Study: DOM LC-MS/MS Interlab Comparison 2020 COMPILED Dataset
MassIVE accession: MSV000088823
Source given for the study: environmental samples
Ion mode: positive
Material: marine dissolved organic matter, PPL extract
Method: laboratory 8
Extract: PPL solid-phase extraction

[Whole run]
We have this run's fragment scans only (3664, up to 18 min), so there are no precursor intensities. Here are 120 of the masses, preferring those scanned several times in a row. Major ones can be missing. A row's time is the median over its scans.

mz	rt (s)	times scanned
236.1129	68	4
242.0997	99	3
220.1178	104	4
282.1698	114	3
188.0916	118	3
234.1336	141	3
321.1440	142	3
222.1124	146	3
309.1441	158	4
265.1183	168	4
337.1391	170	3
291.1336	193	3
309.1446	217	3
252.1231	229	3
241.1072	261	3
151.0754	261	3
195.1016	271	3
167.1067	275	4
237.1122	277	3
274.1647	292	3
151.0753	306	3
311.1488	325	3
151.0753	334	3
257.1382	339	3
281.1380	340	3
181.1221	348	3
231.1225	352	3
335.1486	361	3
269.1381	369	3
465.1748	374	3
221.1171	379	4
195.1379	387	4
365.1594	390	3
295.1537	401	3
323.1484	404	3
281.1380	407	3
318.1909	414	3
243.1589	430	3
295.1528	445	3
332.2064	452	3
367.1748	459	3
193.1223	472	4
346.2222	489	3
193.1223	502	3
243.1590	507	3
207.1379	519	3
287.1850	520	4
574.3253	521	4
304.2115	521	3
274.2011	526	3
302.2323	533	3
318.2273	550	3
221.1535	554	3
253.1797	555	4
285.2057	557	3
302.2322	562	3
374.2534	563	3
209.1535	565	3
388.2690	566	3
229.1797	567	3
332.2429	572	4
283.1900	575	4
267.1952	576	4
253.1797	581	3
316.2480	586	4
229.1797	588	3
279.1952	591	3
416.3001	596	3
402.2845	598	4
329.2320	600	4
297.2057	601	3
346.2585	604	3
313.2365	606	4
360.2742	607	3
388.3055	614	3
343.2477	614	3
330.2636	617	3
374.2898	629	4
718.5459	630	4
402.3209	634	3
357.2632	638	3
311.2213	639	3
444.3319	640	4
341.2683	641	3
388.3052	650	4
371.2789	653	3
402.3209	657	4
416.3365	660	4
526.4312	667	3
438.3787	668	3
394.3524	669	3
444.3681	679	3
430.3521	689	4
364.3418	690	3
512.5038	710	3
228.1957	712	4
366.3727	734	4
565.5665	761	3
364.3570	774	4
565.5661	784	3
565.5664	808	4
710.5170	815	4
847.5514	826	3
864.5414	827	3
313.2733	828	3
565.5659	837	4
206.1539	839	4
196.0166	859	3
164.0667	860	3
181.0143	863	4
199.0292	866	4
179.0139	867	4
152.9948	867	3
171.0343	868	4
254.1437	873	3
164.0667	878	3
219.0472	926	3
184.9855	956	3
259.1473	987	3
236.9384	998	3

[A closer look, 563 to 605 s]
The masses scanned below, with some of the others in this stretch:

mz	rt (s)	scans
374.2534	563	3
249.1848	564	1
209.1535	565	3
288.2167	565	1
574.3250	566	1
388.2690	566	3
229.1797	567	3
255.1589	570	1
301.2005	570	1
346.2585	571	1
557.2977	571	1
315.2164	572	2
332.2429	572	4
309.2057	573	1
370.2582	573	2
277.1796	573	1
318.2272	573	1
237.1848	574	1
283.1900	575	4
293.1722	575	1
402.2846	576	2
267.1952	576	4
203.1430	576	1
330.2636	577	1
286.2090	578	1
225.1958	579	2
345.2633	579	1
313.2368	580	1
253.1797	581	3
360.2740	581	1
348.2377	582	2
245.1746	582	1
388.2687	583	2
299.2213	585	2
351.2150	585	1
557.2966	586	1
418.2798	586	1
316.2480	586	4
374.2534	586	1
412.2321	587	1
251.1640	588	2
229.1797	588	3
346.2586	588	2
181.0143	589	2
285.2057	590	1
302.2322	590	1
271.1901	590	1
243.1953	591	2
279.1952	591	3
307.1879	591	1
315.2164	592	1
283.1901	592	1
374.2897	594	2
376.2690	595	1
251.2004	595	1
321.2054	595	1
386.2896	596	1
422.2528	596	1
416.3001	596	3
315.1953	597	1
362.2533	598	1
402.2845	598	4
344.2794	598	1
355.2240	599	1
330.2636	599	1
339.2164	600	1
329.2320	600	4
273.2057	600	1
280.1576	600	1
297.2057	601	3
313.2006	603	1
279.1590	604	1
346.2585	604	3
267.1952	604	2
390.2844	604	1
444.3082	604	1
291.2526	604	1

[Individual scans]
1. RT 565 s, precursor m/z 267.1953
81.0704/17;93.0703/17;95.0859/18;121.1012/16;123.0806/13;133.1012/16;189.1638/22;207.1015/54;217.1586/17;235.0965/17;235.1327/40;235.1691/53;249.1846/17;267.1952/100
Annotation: Precursor loses H2O to 249.1846, CH4O to 235.1691. Fragment formulas: 249.1846 C16H25O2+, 235.1691 C15H23O2+, 217.1586 C15H21O+, 189.1638 C14H21+, 95.0859 C7H11+, 81.0704 C6H9+. Composition C16H27O3+; not identified further.

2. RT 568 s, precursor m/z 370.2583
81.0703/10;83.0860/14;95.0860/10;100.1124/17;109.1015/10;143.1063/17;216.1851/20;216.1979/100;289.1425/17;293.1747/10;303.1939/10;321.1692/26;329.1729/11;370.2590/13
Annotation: Assigned product ions: 293.1747 C17H25O4+, 143.1063 C8H15O2+, 109.1015 C8H13+, 95.0860 C7H11+, 83.0860 C6H11+, 81.0703 C6H9+. Best ion formula, uncertain: C20H36NO5+.

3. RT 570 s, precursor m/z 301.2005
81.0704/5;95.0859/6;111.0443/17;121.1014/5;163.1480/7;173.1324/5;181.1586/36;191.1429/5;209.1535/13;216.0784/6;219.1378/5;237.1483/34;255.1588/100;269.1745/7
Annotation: Precursor loses C2H6O to 255.1588. Assigned product ions: 255.1588 C14H23O4+, 181.1586 C12H21O+. Likely formula C16H28O5 ([M+H]+, ion C16H29O5+).

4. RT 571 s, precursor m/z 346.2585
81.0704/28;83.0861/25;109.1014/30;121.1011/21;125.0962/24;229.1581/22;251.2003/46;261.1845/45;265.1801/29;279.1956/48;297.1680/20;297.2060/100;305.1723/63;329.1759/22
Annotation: Assigned product ions: 297.2060 C17H29O4+, 279.1956 C17H27O3+, 251.2003 C16H27O2+. Likely formula C18H32O5 ([M+NH4]+, ion C18H36NO5+).

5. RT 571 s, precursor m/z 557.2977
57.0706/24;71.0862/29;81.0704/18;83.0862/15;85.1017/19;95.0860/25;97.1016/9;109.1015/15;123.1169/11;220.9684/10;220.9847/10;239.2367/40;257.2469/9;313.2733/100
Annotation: Assigned product ions: 239.2367 C16H31O+, 95.0860 C7H11+, 71.0862 C5H11+. Composition C25H49O11S+; not identified further. Likely class: Glycerolipids.

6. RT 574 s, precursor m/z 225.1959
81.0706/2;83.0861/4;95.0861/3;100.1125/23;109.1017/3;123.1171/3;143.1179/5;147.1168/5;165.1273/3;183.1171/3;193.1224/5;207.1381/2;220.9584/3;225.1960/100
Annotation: [M+H]+ of C13H24N2O; best candidate, uncertain: Dicyclohexylurea, O=C(NC1CCCCC1)NC1CCCCC1.
Structure candidates for C13H24N2O [M+H]+, most likely first: Dicyclohexylurea, O=C(NC1CCCCC1)NC1CCCCC1 (68%); something else (32%)

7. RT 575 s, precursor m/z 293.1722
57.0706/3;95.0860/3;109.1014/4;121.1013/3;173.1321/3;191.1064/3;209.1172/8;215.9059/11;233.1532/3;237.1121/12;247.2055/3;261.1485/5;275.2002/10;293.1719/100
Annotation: Likely formula C15H26O4 ([M+Na]+, ion C15H26NaO4+). This scan alone may not settle the call.

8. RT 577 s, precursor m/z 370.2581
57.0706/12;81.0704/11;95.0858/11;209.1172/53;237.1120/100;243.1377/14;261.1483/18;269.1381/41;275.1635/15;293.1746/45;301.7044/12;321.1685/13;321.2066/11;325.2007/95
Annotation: Precursor loses C2H7N to 325.2007. Small ions: 95.0858 C7H11+, 81.0704 C6H9+. Tentative formulas, best first: C20H36NO5+, score 0.40.

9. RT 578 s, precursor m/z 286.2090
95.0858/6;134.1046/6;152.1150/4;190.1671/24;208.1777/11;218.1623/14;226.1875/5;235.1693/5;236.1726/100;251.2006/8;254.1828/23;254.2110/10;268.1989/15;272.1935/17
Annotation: Precursor loses H2O to 268.1989, CH4O to 254.1828.

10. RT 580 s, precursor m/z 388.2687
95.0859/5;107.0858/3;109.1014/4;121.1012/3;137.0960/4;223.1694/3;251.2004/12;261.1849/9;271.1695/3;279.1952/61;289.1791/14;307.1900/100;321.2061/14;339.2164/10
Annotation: Fragment formulas: 321.2061 C19H29O4+, 279.1952 C17H27O3+. Likely formula C20H34O6 ([M+NH4]+, ion C20H38NO6+).

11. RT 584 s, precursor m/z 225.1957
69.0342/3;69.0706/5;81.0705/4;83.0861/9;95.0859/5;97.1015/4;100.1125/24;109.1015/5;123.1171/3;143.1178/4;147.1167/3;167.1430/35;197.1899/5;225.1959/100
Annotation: [M+H]+ of C13H24N2O; best candidate, uncertain: Dicyclohexylurea, O=C(NC1CCCCC1)NC1CCCCC1. This scan alone may not settle the call.
Structure candidates for C13H24N2O [M+H]+, most likely first: Dicyclohexylurea, O=C(NC1CCCCC1)NC1CCCCC1 (58%); something else (42%)

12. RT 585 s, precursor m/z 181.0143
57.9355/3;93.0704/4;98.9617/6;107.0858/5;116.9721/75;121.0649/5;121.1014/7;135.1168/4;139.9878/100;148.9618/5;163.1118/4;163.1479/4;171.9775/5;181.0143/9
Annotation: Likely inorganic or metal-containing ion.

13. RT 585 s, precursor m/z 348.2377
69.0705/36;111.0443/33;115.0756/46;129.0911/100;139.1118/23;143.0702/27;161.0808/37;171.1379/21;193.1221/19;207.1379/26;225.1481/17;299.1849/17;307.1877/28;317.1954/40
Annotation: Precursor loses CH5N to 317.1954. Peaks explained: 161.0808 C7H13O4+, 129.0911 C7H13O2+, 115.0756 C6H11O2+, 69.0705 C5H9+. Likely formula C17H30O6 ([M+NH4]+, ion C17H34NO6+).

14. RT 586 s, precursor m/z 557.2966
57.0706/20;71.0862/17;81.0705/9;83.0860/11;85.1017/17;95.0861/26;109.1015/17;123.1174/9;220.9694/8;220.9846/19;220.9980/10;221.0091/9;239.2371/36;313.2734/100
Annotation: Assigned ions: 313.2734 C19H37O3+, 239.2371 C16H31O+, 109.1015 C8H13+, 95.0861 C7H11+, 71.0862 C5H11+, 57.0706 C4H9+. Probably SQMG 16:0, C25H48O11S, as [M+H]+.

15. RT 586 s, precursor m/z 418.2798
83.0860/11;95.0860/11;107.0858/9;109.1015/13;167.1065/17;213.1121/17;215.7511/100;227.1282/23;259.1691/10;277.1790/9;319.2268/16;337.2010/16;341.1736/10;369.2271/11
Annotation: Likely formula C21H36O7 ([M+NH4]+, ion C21H40NO7+). This scan alone may not settle the call.

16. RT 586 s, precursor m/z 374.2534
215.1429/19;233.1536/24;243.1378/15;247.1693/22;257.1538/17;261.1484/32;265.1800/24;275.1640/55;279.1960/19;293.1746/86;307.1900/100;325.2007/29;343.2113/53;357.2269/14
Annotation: Precursor loses NH3 to 357.2269, CH5N to 343.2113. Likely formula C19H32O6 ([M+NH4]+, ion C19H36NO6+).

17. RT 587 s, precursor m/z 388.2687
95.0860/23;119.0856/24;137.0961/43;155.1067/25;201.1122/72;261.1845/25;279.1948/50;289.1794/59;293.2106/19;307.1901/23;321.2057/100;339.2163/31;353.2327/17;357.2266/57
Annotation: Precursor loses CH5N to 357.2266, H2O + NH3 to 353.2327. Assigned ions: 201.1122 C10H17O4+, 137.0961 C9H13O+. Likely formula C20H34O6 ([M+NH4]+, ion C20H38NO6+).

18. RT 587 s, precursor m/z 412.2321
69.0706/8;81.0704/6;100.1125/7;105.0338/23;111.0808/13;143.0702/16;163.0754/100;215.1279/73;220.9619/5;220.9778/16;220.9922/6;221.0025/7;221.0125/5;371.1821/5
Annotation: Likely formula C21H30O7 ([M+NH4]+, ion C21H34NO7+). This scan alone may not settle the call.

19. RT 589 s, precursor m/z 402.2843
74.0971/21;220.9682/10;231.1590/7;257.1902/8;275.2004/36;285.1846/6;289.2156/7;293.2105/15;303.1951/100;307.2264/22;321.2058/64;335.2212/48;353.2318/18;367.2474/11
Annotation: Precursor loses H2O + NH3 to 367.2474. Assigned product ions: 321.2058 C19H29O4+, 285.1846 C19H25O2+, 275.2004 C18H27O2+, 257.1902 C18H25O+, 231.1590 C12H23O4+. Composition C21H40NO6+; not identified further.

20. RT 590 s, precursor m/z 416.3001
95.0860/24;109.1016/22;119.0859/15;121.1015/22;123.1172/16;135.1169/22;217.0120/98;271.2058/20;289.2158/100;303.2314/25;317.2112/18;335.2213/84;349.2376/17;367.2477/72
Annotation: Likely formula C22H38O6 ([M+NH4]+, ion C22H42NO6+). This scan alone may not settle the call.

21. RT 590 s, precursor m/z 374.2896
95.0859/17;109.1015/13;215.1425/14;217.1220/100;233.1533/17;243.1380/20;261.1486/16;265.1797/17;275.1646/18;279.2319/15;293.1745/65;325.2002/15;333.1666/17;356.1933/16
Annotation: Composition C20H40NO5+; not identified further. This scan alone may not settle the call. Some main peaks are unassigned, so the spectrum may be mixed.

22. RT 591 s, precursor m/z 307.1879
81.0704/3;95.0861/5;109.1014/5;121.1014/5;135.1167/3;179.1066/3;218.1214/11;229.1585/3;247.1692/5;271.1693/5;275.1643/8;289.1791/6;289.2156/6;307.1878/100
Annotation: Precursor loses H2O to 289.1791. Small ions: 135.1167 C10H15+, 121.1014 C9H13+, 109.1014 C8H13+, 95.0861 C7H11+, 81.0704 C6H9+.

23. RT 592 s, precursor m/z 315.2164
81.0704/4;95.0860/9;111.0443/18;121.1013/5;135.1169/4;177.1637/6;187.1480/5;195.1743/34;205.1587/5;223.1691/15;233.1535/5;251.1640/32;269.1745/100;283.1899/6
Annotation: Precursor loses C2H6O to 269.1745. Assigned product ions: 269.1745 C15H25O4+, 251.1640 C15H23O3+, 195.1743 C13H23O+, 111.0443 C6H7O2+. Likely formula C17H30O5 ([M+H]+, ion C17H31O5+).

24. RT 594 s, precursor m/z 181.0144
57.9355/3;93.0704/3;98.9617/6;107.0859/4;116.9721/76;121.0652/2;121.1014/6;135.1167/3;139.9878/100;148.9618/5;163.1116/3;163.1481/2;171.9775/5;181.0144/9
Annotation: Likely inorganic or metal-containing ion.

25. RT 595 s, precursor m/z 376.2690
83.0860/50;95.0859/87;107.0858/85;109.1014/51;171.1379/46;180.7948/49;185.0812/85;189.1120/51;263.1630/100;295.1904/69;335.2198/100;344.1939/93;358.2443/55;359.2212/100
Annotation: Composition C19H38NO6+; not identified further. This scan alone may not settle the call.

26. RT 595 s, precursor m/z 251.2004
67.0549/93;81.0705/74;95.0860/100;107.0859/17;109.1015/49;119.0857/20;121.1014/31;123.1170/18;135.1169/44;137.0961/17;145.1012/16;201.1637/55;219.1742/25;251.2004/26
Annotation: Precursor loses CH4O to 219.1742. Fragments: 201.1637 C15H21+, 135.1169 C10H15+, 109.1015 C8H13+, 95.0860 C7H11+, 81.0705 C6H9+, 67.0549 C5H7+. Tentatively the lipid FA 15:3 methyl ester (C16H26O2, [M+H]+).

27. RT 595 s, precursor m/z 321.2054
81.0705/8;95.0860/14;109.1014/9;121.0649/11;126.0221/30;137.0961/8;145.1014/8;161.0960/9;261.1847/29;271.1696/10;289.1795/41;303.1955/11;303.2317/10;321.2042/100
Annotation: Precursor loses H2O to 303.1955, CH4O to 289.1795, C2H4O2 to 261.1847. Small ions: 161.0960 C11H13O+, 121.0649 C8H9O+, 109.1014 C8H13+, 95.0860 C7H11+, 81.0705 C6H9+.

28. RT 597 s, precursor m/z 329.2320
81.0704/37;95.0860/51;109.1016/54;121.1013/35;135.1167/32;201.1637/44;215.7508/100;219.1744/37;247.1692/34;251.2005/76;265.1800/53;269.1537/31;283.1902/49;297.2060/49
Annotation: Precursor loses CH4O to 297.2060, C2H6O to 283.1902. Assigned product ions: 265.1800 C16H25O3+, 251.2005 C16H27O2+, 109.1016 C8H13+. Likely formula C18H32O5 ([M+H]+, ion C18H33O5+).

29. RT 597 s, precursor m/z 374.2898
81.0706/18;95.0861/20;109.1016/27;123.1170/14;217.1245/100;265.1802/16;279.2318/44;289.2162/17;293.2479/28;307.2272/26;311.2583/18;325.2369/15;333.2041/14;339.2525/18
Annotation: Precursor loses H2O + NH3 to 339.2525. Assigned ions: 311.2583 C19H35O3+, 307.2272 C19H31O3+, 293.2479 C19H33O2+, 279.2318 C18H31O2+, 109.1016 C8H13+, 95.0861 C7H11+. Likely formula C20H36O5 ([M+NH4]+, ion C20H40NO5+).

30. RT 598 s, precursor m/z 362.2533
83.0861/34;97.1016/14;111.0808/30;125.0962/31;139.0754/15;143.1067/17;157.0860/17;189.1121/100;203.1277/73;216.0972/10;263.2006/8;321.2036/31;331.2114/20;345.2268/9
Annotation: Precursor loses CH5N to 331.2114. Fragment formulas: 203.1277 C10H19O4+, 189.1121 C9H17O4+, 83.0861 C6H11+. Likely formula C18H32O6 ([M+NH4]+, ion C18H36NO6+). Likely class: Fatty Acyls.

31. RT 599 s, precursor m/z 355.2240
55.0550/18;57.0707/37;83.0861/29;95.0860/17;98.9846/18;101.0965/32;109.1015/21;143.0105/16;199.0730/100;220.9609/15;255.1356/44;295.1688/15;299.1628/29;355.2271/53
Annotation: Precursor loses C4H8 to 299.1628. Likely formula C16H35O6P ([M+H]+, ion C16H36O6P+). This scan alone may not settle the call.
Structure candidates for C16H35O6P [M+H]+, most likely first: CCCCOCCOP(=O)(OCCCC)OCCOCCCC (in silico) (17%); something else (83%)

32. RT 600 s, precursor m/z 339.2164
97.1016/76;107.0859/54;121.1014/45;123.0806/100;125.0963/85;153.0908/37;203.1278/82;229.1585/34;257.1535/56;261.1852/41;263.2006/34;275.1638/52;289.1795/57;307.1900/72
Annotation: Precursor loses CH4O to 307.1900. Assigned ions: 289.1795 C18H25O3+, 257.1535 C17H21O2+, 203.1278 C10H19O4+, 125.0963 C8H13O+, 123.0806 C8H11O+, 97.1016 C7H13+. Likely formula C19H30O5 ([M+H]+, ion C19H31O5+).

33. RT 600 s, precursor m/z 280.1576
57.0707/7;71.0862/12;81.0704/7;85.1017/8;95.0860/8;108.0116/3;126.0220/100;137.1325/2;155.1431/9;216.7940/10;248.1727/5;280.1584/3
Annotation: Fragment formulas: 126.0220 C2H8NO3S+, 71.0862 C5H11+. Likely formula C12H25NO4S ([M+H]+, ion C12H26NO4S+). Likely class: Fatty Acyls.

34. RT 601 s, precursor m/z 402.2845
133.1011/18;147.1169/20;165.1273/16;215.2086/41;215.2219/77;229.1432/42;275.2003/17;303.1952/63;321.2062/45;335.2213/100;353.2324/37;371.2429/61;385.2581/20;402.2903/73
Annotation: Precursor loses NH3 to 385.2581, CH5N to 371.2429. Small ions: 165.1273 C11H17O+, 147.1169 C11H15+, 133.1011 C10H13+.

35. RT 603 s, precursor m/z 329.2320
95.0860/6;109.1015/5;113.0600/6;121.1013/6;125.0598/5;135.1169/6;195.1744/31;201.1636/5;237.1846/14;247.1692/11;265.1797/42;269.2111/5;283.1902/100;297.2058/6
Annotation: Precursor loses C2H6O to 283.1902. Assigned product ions: 283.1902 C16H27O4+, 265.1797 C16H25O3+. Likely formula C18H32O5 ([M+H]+, ion C18H33O5+).

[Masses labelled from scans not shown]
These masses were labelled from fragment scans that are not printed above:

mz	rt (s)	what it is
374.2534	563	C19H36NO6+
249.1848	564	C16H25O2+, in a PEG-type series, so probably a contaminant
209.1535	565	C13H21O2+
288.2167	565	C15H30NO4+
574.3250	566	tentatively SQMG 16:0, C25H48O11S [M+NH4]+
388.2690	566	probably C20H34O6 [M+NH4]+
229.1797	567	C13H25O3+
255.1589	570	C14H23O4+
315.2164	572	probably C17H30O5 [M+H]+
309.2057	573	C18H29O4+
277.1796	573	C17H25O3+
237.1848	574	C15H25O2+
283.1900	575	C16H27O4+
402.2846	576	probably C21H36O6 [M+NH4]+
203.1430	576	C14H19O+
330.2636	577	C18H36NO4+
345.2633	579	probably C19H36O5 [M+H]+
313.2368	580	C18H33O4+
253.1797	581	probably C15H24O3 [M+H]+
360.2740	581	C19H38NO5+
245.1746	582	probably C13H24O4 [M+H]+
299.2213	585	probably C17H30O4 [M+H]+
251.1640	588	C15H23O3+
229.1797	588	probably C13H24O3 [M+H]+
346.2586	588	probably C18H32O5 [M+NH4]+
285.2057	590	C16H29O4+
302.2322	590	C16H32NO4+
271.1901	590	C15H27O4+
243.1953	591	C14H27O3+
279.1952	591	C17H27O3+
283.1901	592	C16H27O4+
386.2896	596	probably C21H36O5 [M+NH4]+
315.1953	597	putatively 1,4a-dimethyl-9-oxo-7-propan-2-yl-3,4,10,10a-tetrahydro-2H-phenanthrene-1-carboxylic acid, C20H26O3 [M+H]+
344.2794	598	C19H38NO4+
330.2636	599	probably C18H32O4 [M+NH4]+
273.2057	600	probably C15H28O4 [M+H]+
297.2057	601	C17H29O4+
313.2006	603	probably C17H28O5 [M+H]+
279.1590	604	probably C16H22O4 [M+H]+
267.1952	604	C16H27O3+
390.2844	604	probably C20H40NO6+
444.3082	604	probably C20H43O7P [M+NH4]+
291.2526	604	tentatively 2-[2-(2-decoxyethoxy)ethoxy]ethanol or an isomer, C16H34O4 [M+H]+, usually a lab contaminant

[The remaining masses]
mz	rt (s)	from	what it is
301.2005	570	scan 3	probably C16H28O5 [M+H]+
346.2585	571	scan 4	probably C18H32O5 [M+NH4]+
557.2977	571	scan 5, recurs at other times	C25H49O11S+ (perhaps background, or a peak's tail)
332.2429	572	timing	probably [M+NH4]+ of the molecule that gives 315.2164 (C17H30O5)
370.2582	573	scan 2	tentatively C20H36NO5+
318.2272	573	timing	probably [M+NH4]+ of the molecule that gives 301.2005 (C16H28O5)
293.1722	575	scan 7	probably C15H26O4 [M+Na]+
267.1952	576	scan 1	C16H27O3+
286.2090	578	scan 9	no label
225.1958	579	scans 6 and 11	tentatively Dicyclohexylurea, C13H24N2O [M+H]+, usually a lab contaminant
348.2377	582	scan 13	probably C17H30O6 [M+NH4]+
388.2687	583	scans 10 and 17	probably C20H34O6 [M+NH4]+
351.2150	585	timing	probably [M+Na]+ of the molecule that gives 346.2586 (C18H32O5)
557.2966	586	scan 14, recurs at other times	likely SQMG 16:0, C25H48O11S [M+H]+ (perhaps background, or a peak's tail)
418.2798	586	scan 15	probably C21H36O7 [M+NH4]+
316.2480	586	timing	probably [M+NH4]+ of the molecule that gives 299.2213 (C17H30O4)
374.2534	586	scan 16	probably C19H32O6 [M+NH4]+
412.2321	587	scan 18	probably C21H30O7 [M+NH4]+
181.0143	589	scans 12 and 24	probably an inorganic or metal-containing ion
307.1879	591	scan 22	no label
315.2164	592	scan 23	probably C17H30O5 [M+H]+
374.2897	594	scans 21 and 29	probably C20H36O5 [M+NH4]+
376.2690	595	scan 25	probably C19H38NO6+
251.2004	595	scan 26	tentatively FA 15:3 methyl ester, C16H26O2 [M+H]+
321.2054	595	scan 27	no label
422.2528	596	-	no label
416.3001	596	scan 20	probably C22H38O6 [M+NH4]+
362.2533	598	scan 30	probably C18H32O6 [M+NH4]+
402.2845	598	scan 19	probably C21H40NO6+
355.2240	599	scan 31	probably C16H35O6P [M+H]+
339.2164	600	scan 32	probably C19H30O5 [M+H]+
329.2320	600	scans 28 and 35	probably C18H32O5 [M+H]+
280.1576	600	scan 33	probably C12H25NO4S [M+H]+
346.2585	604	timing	probably [M+NH4]+ of the molecule that gives 329.2320 (C18H32O5)

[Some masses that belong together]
- At 570 s, 2 masses probably come from one molecule, C16H28O5: 301.2005 [M+H]+ and 318.2272 [M+NH4]+.
- At 572 s, 2 masses probably come from one molecule, C17H30O5: 315.2164 [M+H]+ and 332.2429 [M+NH4]+.
- At 585 s, 2 masses probably come from one molecule, C17H30O4: 299.2213 [M+H]+ and 316.2480 [M+NH4]+.
- At 588 s, 2 masses probably come from one molecule, C18H32O5: 346.2586 [M+NH4]+ and 351.2150 [M+Na]+.
- At 600 s, 2 masses probably come from one molecule, C18H32O5: 329.2320 [M+H]+ and 346.2585 [M+NH4]+.